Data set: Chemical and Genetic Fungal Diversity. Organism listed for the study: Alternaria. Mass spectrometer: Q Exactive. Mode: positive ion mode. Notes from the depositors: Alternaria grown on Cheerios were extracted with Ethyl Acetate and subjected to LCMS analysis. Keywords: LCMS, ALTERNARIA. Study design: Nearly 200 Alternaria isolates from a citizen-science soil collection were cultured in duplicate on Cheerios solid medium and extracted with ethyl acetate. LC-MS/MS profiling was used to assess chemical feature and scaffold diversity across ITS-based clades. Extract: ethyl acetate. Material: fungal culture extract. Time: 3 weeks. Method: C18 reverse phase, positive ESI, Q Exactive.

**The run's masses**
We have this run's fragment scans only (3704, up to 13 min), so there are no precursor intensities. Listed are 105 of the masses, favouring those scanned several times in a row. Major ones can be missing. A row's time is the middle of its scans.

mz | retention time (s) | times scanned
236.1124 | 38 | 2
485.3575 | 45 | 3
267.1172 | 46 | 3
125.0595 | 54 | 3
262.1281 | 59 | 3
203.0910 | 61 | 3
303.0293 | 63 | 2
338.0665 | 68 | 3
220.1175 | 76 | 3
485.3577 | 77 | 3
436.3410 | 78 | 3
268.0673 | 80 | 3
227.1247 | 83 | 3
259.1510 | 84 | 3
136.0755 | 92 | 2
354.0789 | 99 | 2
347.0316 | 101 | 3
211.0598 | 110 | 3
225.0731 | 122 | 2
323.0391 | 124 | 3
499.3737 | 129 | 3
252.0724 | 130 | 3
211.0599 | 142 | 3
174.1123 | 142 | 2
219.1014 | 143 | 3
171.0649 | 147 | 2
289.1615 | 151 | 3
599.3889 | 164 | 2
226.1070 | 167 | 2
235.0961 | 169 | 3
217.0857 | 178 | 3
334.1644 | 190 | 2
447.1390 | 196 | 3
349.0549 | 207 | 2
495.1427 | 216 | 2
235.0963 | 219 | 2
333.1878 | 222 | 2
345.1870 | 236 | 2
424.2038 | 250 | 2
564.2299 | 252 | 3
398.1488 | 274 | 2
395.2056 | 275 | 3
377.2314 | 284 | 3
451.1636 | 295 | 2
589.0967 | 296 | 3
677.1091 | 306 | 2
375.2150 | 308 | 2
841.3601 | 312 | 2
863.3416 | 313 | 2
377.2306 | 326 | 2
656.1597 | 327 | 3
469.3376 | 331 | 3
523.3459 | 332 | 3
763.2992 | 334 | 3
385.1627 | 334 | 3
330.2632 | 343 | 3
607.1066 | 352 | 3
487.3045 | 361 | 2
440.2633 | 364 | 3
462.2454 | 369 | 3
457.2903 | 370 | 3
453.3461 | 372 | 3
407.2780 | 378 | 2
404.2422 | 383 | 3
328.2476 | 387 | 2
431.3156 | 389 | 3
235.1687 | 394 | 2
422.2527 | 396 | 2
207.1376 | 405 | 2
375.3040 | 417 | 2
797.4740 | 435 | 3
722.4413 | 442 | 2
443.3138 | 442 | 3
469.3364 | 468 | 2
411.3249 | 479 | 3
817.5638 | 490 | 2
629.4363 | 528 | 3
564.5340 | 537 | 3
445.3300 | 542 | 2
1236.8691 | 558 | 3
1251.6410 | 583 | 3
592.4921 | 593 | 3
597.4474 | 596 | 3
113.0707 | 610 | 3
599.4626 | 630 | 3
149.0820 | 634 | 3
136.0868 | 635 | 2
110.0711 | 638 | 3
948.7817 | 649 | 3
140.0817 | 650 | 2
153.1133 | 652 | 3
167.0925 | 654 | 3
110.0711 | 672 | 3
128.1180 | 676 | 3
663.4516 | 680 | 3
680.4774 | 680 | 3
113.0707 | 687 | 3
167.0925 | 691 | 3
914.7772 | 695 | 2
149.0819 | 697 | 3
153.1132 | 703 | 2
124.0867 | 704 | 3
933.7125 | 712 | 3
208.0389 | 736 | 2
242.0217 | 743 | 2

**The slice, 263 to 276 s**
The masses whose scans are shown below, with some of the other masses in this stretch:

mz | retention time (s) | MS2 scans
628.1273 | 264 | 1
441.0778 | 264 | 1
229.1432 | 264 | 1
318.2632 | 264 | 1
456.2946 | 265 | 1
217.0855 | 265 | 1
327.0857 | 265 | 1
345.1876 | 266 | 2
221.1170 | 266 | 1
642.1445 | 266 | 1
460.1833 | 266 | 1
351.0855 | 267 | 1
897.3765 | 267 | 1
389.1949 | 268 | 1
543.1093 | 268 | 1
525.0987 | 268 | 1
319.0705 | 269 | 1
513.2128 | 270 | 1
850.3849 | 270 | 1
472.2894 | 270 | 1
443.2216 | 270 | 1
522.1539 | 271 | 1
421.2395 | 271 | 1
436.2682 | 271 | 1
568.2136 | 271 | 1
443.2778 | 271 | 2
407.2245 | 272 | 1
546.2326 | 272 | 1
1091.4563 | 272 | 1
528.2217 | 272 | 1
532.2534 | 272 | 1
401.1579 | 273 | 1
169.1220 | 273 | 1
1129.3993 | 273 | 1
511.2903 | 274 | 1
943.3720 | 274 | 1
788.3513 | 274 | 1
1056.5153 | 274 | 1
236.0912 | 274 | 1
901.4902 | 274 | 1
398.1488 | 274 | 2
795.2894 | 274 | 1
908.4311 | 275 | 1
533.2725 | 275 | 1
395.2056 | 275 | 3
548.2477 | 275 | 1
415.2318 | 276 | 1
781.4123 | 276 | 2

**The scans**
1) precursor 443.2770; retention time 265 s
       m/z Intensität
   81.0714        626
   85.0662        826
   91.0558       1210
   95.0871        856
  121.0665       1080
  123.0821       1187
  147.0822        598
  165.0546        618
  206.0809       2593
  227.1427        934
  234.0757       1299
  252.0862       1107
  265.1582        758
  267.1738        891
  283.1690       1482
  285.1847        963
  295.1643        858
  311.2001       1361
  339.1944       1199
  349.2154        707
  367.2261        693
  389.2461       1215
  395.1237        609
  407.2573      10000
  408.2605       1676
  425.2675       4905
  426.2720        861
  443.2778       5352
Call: C27H39O5+; most likely C27H38O5 as [M+H]+. No structure assigned.
Possible structures for C27H38O5 [M+H]+ (probability):
  CC1CCC2(OC1)OC1CC3C4CC=C5CC(=O)CCC5(C)C4CC(=O)C3(C)C1(O)C2C: 0.13
  other: 0.87
Annotated peaks:
  443.2778 C27H39O5+ precursor
  425.2675 C27H37O4+ (H2O lost)
  407.2573 C27H35O3+ (2 H2O lost)
  389.2461 C27H33O2+ (3 H2O lost)
  367.2261 C24H31O3+ (C3H8O2 lost)
  349.2154 C24H29O2+
  339.1944 C22H27O3+ (C5H12O2 lost)
  311.2001 C21H27O2+ (C6H12O3 lost)
  285.1847 C19H25O2+ (C8H14O3 lost)
  283.1690 C19H23O2+ (C8H16O3 lost)
  267.1738 C19H23O+ (C8H16O4 lost)
  265.1582 C19H21O+ (C8H18O4 lost)
  227.1427 C16H19O+
  165.0546 C9H9O3+

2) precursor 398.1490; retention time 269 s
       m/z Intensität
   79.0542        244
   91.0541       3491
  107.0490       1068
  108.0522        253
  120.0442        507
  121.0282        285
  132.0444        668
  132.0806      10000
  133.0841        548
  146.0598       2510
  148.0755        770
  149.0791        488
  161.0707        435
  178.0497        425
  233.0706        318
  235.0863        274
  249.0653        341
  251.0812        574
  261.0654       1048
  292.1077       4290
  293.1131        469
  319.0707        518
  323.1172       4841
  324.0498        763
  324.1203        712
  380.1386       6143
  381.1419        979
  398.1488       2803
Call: [M+H]+ of C24H19N3O3, probably benzomalvin E, CN1C(=O)c2ccccc2-n2c(nc3ccccc3c2=O)C1C(O)c1ccccc1.
Possible structures for C24H19N3O3 [M+H]+ (probability):
  benzomalvin E, CN1C(=O)c2ccccc2-n2c(nc3ccccc3c2=O)C1C(O)c1ccccc1: 0.71
  other: 0.29
Annotated peaks:
  398.1488 C24H20N3O3+ precursor
  380.1386 C24H18N3O2+ (H2O lost)
  323.1172 C22H15N2O+ (C2H5NO2 lost)
  292.1077 C17H14N3O2+ (piece *C1c2nc3ccccc3c(=O)n2-c2ccccc2C(=O)N1C)
  261.0654 C16H9N2O2+ (C8H11NO lost)
  251.0812 C15H11N2O2+ (C9H9NO lost)
  178.0497 C9H8NO3+
  161.0707 C9H9N2O+
  148.0755 C9H10NO+
  146.0598 C9H8NO+
  132.0806 C9H10N+
  132.0444 C8H6NO+
  120.0442 C7H6NO+
  107.0490 C7H7O+ (piece *C(O)c1ccccc1)
  91.0541 C7H7+ benzyl/tropylium

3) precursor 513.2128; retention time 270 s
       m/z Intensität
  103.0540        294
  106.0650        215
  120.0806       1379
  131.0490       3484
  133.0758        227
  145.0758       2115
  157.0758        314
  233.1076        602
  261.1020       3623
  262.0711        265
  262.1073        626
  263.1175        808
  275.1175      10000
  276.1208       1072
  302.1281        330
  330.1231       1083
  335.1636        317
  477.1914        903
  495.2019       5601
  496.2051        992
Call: C29H29N4O5+; most likely C29H28N4O5 as [M+H]+. No structure assigned. Likely class: Carboxylic acids and derivatives.
Annotated peaks:
  495.2019 C29H27N4O4+ (H2O lost)
  477.1914 C29H25N4O3+ (2 H2O lost)
  330.1231 C20H16N3O2+ (C9H13NO3 lost)
  275.1175 C18H15N2O+
  263.1175 C17H15N2O+
  261.1020 C17H13N2O+
  233.1076 C16H13N2+
  145.0758 C9H9N2+
  131.0490 C9H7O+
  120.0806 C8H10N+

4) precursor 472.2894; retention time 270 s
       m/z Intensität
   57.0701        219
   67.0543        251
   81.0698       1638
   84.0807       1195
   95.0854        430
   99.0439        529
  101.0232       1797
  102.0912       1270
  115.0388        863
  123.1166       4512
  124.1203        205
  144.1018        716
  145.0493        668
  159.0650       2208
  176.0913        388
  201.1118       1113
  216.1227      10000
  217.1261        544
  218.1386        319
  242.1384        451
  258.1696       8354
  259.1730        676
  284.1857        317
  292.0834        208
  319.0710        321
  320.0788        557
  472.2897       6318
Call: Best ion formula, uncertain: C24H42NO8+. A better scan would help confirm this.
Annotated peaks:
  472.2897 C24H42NO8+ precursor
  258.1696 C13H24NO4+
  242.1384 C12H20NO4+
  216.1227 C10H18NO4+
  201.1118 C10H17O4+
  159.0650 C7H11O4+
  145.0493 C6H9O4+
  144.1018 C7H14NO2+
  123.1166 C9H15+
  115.0388 C5H7O3+
  102.0912 C5H12NO+
  101.0232 C4H5O3+
  99.0439 C5H7O2+
  95.0854 C7H11+
  84.0807 C5H10N+
  81.0698 C6H9+

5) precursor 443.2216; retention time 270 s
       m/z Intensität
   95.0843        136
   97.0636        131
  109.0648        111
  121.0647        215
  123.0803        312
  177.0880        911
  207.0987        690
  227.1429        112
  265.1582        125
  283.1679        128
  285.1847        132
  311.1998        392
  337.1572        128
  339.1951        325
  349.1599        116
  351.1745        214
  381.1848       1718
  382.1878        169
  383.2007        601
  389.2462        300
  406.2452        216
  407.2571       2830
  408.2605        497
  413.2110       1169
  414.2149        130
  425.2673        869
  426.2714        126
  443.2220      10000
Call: The ion is C16H32N6NaO7+.
Annotated peaks:
  443.2220 C16H32N6NaO7+ precursor
  413.2110 C15H30N6NaO6+ (CH2O lost)
  383.2007 C14H28N6NaO5+ (C2H4O2 lost)
  381.1848 C14H26N6NaO5+ (C2H6O2 lost)
  351.1745 C13H24N6NaO4+ (C3H8O3 lost)
  123.0803 C8H11O+
  121.0647 C8H9O+

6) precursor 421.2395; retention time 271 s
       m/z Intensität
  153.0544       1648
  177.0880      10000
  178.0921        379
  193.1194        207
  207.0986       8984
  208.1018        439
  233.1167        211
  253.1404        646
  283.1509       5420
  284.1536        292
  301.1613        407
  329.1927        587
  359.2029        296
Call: [M+H]+ of C16H32N6O7, probably COCOCN(COC)c1nc(N(COC)COC)nc(N(COC)COC)n1. Likely class: Organonitrogen compounds.
Possible structures for C16H32N6O7 [M+H]+ (probability):
  COCOCN(COC)c1nc(N(COC)COC)nc(N(COC)COC)n1: 0.76
  other: 0.24
Annotated peaks:
  329.1927 C13H25N6O4+ (C3H8O3 lost)
  301.1613 C11H21N6O4+ (C5H12O3 lost)
  207.0986 C8H11N6O+
  177.0880 C7H9N6+
  153.0544 C8H9O3+

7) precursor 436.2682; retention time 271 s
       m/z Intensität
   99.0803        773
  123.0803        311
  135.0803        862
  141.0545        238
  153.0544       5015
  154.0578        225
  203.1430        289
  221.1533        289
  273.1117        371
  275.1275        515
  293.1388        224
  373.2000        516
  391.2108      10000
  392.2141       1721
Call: Precursor loses C2H7N to 391.2108. Formula candidates: C24H38NO6+, score 0.63. Assuming C24H38NO6+: fragment formulas: 391.2108 C22H31O6+, 373.2000 C22H29O5+, 275.1275 C16H19O4+, 153.0544 C8H9O3+, 135.0803 C9H11O+, 99.0803 C6H11O+. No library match.

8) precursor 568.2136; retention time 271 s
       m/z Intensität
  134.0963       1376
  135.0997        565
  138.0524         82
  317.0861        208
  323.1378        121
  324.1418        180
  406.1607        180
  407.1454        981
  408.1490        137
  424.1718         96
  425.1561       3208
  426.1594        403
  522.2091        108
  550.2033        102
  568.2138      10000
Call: The ion is C28H35NNaO10+. Another ion of the same compound would help confirm this.
Annotated peaks:
  568.2138 C28H35NNaO10+ precursor
  425.1561 C22H26NaO7+ (C6H9NO3 lost)
  407.1454 C22H24NaO6+ (C6H11NO4 lost)
  406.1607 C22H25NNaO5+ (C6H10O5 lost)
  324.1418 C14H23NNaO6+
  317.0861 C13H17O9+
  134.0963 C9H12N+

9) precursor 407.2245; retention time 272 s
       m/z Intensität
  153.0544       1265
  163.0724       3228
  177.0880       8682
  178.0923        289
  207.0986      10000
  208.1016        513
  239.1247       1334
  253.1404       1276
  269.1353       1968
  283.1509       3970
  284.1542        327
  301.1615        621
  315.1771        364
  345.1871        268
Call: C15H31N6O7+; most likely C15H30N6O7 as [M+H]+. No structure assigned.
Possible structures for C15H30N6O7 [M+H]+ (probability):
  COCOCN(COC)c1nc(N(CO)COC)nc(N(COC)COC)n1: 0.49
  other: 0.51
Annotated peaks:
  301.1615 C11H21N6O4+ (C4H10O3 lost)
  207.0986 C8H11N6O+
  177.0880 C7H9N6+
  163.0724 C6H7N6+
  153.0544 C8H9O3+

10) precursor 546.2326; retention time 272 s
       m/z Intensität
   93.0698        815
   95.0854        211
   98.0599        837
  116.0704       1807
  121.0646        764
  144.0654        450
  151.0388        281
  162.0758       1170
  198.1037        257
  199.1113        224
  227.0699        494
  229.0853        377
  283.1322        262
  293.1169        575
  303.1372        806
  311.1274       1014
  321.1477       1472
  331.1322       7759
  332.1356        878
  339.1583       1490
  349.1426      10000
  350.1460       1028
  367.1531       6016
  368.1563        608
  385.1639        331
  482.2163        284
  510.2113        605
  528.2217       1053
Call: The ion is C28H36NO10+.
Annotated peaks:
  528.2217 C28H34NO9+ (H2O lost)
  510.2113 C28H32NO8+ (2 H2O lost)
  367.1531 C22H23O5+ (C6H13NO5 lost)
  349.1426 C22H21O4+ (C6H15NO6 lost)
  339.1583 C21H23O4+
  321.1477 C21H21O3+
  311.1274 C19H19O4+
  303.1372 C21H19O2+
  293.1169 C19H17O3+
  227.0699 C14H11O3+
  162.0758 C6H12NO4+
  144.0654 C6H10NO3+
  121.0646 C8H9O+
  116.0704 C5H10NO2+
  98.0599 C5H8NO+
  93.0698 C7H9+

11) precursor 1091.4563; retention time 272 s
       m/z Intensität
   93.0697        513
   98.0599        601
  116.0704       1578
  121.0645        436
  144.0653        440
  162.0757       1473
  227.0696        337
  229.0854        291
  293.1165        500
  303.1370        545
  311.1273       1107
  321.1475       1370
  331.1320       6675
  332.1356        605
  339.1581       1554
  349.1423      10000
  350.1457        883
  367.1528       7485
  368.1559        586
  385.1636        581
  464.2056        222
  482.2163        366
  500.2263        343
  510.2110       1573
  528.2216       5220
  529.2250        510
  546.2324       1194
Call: By mass alone: 162.0757 C6H12NO4+, 116.0704 C5H10NO2+, 98.0599 C5H8NO+, 93.0697 C7H9+. No formula scored well. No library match.

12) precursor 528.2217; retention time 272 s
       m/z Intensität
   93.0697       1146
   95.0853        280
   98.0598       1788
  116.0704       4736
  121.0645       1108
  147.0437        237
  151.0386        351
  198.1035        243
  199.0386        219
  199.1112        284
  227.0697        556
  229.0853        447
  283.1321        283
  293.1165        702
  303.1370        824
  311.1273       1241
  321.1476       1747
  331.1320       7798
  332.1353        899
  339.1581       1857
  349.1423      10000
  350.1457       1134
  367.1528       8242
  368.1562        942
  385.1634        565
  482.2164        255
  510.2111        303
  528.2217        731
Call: The ion is C28H34NO9+.
Annotated peaks:
  528.2217 C28H34NO9+ precursor
  385.1634 C22H25O6+ (C6H9NO3 lost)
  367.1528 C22H23O5+ (C6H11NO4 lost)
  349.1423 C22H21O4+ (C6H13NO5 lost)
  339.1581 C21H23O4+ (C7H11NO5 lost)
  331.1320 C22H19O3+ (C6H15NO6 lost)
  321.1476 C21H21O3+
  311.1273 C19H19O4+
  303.1370 C21H19O2+
  293.1165 C19H17O3+
  229.0853 C14H13O3+
  227.0697 C14H11O3+
  121.0645 C8H9O+
  116.0704 C5H10NO2+
  98.0598 C5H8NO+
  93.0697 C7H9+

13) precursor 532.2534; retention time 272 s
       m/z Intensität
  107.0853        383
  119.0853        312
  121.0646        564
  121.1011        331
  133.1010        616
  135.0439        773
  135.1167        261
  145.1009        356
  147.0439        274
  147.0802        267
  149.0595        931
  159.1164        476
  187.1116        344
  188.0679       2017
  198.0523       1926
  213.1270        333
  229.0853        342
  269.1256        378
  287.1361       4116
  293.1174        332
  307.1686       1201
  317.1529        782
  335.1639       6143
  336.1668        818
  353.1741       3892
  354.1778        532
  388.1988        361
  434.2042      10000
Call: By mass alone: 133.1010 C10H13+, 121.0646 C8H9O+. No formula scored well. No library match.

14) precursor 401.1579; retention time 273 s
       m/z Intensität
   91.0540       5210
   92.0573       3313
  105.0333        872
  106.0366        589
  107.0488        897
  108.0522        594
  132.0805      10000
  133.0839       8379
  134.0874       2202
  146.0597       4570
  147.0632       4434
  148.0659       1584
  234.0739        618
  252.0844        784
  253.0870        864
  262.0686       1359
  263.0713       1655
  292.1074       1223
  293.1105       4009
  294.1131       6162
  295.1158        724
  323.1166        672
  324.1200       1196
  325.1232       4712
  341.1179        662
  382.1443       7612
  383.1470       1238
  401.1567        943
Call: Best ion formula, uncertain: C22H25O7+. A better scan would help confirm this. Some main peaks are unassigned, so the spectrum may be mixed.

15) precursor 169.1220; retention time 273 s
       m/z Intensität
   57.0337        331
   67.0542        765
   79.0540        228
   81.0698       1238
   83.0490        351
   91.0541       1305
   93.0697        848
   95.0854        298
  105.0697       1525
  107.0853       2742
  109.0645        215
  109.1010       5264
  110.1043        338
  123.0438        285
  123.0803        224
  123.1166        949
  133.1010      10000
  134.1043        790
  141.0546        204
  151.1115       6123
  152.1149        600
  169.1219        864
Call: The ion is C10H17O2+. Likely class: Lactones.
Annotated peaks:
  169.1219 C10H17O2+ precursor
  151.1115 C10H15O+ (H2O lost)
  133.1010 C10H13+ (2 H2O lost)
  123.1166 C9H15+ (CH2O2 lost)
  109.1010 C8H13+ (C2H4O2 lost)
  107.0853 C8H11+ (C2H6O2 lost)
  105.0697 C8H9+
  93.0697 C7H9+ (C3H8O2 lost)
  91.0541 C7H7+
  81.0698 C6H9+ (C4H8O2 lost)
  67.0542 C5H7+ (C5H10O2 lost)

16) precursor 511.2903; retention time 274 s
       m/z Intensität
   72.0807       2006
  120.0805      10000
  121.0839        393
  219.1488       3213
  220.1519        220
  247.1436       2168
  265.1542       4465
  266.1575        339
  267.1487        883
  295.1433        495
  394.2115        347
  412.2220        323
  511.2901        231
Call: C28H39N4O5+; most likely C28H38N4O5 as [M+H]+. No structure assigned. Likely class: Polypeptides.
Possible structures for C28H38N4O5 [M+H]+ (probability):
  CC(C)C(N)C(=O)NC(Cc1ccccc1)C(=O)NC(Cc1ccccc1)C(=O)NC(C(=O)O)C(C)C (in silico): 0.20
  Bilaid A, CC(C)C(NC(=O)C(N)Cc1ccccc1)C(=O)NC(C(=O)NC(Cc1ccccc1)C(=O)O)C(C)C: 0.05
  other: 0.75
Annotated peaks:
  511.2901 C28H39N4O5+ precursor
  295.1433 C18H19N2O2+
  267.1487 C17H19N2O+
  265.1542 C14H21N2O3+
  247.1436 C14H19N2O2+
  219.1488 C13H19N2O+
  120.0805 C8H10N+
  72.0807 C4H10N+

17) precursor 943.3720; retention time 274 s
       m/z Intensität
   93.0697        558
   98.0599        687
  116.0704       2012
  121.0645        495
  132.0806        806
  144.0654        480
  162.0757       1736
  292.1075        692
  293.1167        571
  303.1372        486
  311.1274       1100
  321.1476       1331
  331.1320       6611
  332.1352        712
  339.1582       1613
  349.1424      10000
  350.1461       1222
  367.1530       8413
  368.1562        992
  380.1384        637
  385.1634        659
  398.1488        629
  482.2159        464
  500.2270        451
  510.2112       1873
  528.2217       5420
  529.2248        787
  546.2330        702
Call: By mass alone: 162.0757 C6H12NO4+, 132.0806 C9H10N+, 116.0704 C5H10NO2+, 98.0599 C5H8NO+, 93.0697 C7H9+. No formula scored well. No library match.

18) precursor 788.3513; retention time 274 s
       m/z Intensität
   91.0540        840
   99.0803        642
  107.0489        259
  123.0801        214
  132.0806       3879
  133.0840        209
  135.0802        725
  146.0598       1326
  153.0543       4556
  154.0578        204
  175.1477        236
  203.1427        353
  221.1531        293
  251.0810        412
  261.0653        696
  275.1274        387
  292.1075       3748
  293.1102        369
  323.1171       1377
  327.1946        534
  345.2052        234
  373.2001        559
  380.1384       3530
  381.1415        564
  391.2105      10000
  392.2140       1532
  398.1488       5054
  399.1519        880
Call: By mass alone: 153.0543 C8H9O3+, 135.0802 C9H11O+, 132.0806 C9H10N+, 99.0803 C6H11O+, 91.0540 C7H7+. No formula scored well. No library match.

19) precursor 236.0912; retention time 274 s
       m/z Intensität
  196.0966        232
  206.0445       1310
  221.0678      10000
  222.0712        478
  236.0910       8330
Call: C12H14NO4+; most likely C12H13NO4 as [M+H]+. No structure assigned.
Possible structures for C12H13NO4 [M+H]+ (probability):
  3,6,8-trimethoxy-2-oxidoisoquinolin-2-ium, COc1cc(OC)c2c[n+]([O-])c(OC)cc2c1: 0.20
  4,5,8-trimethoxy-1-oxidoquinolin-1-ium, COc1ccc(OC)c2c1c(OC)cc[n+]2[O-]: 0.05
  4,6,8-trimethoxy-1H-quinolin-2-one, COc1cc(OC)c2nc(O)cc(OC)c2c1: 0.05
  4-hydroxy-3,8-dimethoxy-1-methyl-1,2-dihydroquinolin-2-one, COc1c(O)c2cccc(OC)c2n(C)c1=O: 0.05
  other: 0.65
Annotated peaks:
  236.0910 C12H14NO4+ precursor
  221.0678 C11H11NO4+•
  206.0445 C10H8NO4+ (C2H6 lost)

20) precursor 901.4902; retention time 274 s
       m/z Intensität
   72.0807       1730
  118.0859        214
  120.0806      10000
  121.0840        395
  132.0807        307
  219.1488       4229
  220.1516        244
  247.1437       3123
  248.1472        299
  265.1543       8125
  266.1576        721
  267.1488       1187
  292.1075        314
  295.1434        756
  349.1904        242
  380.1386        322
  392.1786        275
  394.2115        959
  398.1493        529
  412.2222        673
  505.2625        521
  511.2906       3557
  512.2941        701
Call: By mass alone: 120.0806 C8H10N+, 72.0807 C4H10N+. Often a marker: 120.0806 (phenylalanine immonium); isomers are possible. No formula scored well. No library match.

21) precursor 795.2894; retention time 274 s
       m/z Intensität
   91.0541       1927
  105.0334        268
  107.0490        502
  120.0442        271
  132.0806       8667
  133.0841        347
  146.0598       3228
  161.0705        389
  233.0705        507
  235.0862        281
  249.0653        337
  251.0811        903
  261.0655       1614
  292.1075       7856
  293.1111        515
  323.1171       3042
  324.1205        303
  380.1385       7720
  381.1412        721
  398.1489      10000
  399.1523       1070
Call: Elutes with scan 2, and the two masses fit one molecule, C24H19N3O3, as [M+H]+ there and [2M+H]+ here. The ion is then C48H39N6O6+.
Annotated peaks:
  398.1489 C24H20N3O3+
  380.1385 C24H18N3O2+
  323.1171 C22H15N2O+
  292.1075 C17H14N3O2+
  261.0655 C16H9N2O2+
  251.0811 C15H11N2O2+
  233.0705 C15H9N2O+
  146.0598 C9H8NO+
  132.0806 C9H10N+
  107.0490 C7H7O+
  91.0541 C7H7+

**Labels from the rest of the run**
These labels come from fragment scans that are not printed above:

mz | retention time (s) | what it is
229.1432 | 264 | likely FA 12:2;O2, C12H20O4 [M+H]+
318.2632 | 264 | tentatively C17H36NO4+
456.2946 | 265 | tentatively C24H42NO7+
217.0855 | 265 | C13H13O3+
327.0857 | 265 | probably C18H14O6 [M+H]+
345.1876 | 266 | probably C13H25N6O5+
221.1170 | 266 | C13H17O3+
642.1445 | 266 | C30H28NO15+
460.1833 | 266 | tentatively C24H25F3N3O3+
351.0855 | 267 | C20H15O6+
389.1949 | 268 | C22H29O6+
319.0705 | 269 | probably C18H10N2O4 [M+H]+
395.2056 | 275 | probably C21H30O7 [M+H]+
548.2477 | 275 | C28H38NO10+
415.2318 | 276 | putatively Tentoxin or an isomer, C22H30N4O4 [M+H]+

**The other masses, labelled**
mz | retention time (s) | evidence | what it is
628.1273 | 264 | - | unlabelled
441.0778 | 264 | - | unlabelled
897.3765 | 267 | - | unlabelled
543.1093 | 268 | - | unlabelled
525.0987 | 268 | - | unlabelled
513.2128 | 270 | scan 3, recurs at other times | probably C29H28N4O5 [M+H]+ (perhaps background, or a peak's tail)
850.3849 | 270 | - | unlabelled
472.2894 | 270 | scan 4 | tentatively C24H42NO8+
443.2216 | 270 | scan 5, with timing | probably [M+Na]+ of the molecule that gives 421.2395 (likely COCOCN(COC)c1nc(N(COC)COC)nc(N(COC)COC)n1), usually a lab contaminant
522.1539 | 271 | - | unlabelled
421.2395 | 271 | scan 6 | likely COCOCN(COC)c1nc(N(COC)COC)nc(N(COC)COC)n1, C16H32N6O7 [M+H]+, usually a lab contaminant
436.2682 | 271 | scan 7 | unlabelled
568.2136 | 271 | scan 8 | probably C28H35NNaO10+
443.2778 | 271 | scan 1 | probably C27H38O5 [M+H]+
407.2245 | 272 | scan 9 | probably C15H30N6O7 [M+H]+
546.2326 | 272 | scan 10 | C28H36NO10+
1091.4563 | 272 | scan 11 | unlabelled
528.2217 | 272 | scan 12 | C28H34NO9+
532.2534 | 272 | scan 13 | unlabelled
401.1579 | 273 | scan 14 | tentatively C22H25O7+ (the spectrum may be mixed)
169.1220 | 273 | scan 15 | C10H17O2+
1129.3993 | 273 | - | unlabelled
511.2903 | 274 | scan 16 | probably C28H38N4O5 [M+H]+
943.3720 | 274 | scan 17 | unlabelled
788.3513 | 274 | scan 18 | unlabelled
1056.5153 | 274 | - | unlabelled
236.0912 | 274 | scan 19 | probably C12H13NO4 [M+H]+
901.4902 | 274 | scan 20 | unlabelled
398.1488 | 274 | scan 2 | likely benzomalvin E, C24H19N3O3 [M+H]+
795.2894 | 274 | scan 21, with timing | probably [2M+H]+ of the molecule that gives 398.1488 (likely benzomalvin E)
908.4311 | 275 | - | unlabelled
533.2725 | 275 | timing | probably [M+Na]+ of the molecule that gives 511.2903 (C28H38N4O5)
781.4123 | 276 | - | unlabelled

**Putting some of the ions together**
- At 271 s, 2 masses probably come from one molecule, likely COCOCN(COC)c1nc(N(COC)COC)nc(N(COC)COC)n1 (C16H32N6O7), usually a lab contaminant: 421.2395 [M+H]+ and 443.2216 [M+Na]+.
- At 274 s, 2 masses probably come from one molecule, C28H38N4O5: 511.2903 [M+H]+ and 533.2725 [M+Na]+.
- At 274 s, 2 masses probably come from one molecule, likely benzomalvin E (C24H19N3O3): 398.1488 [M+H]+ and 795.2894 [2M+H]+.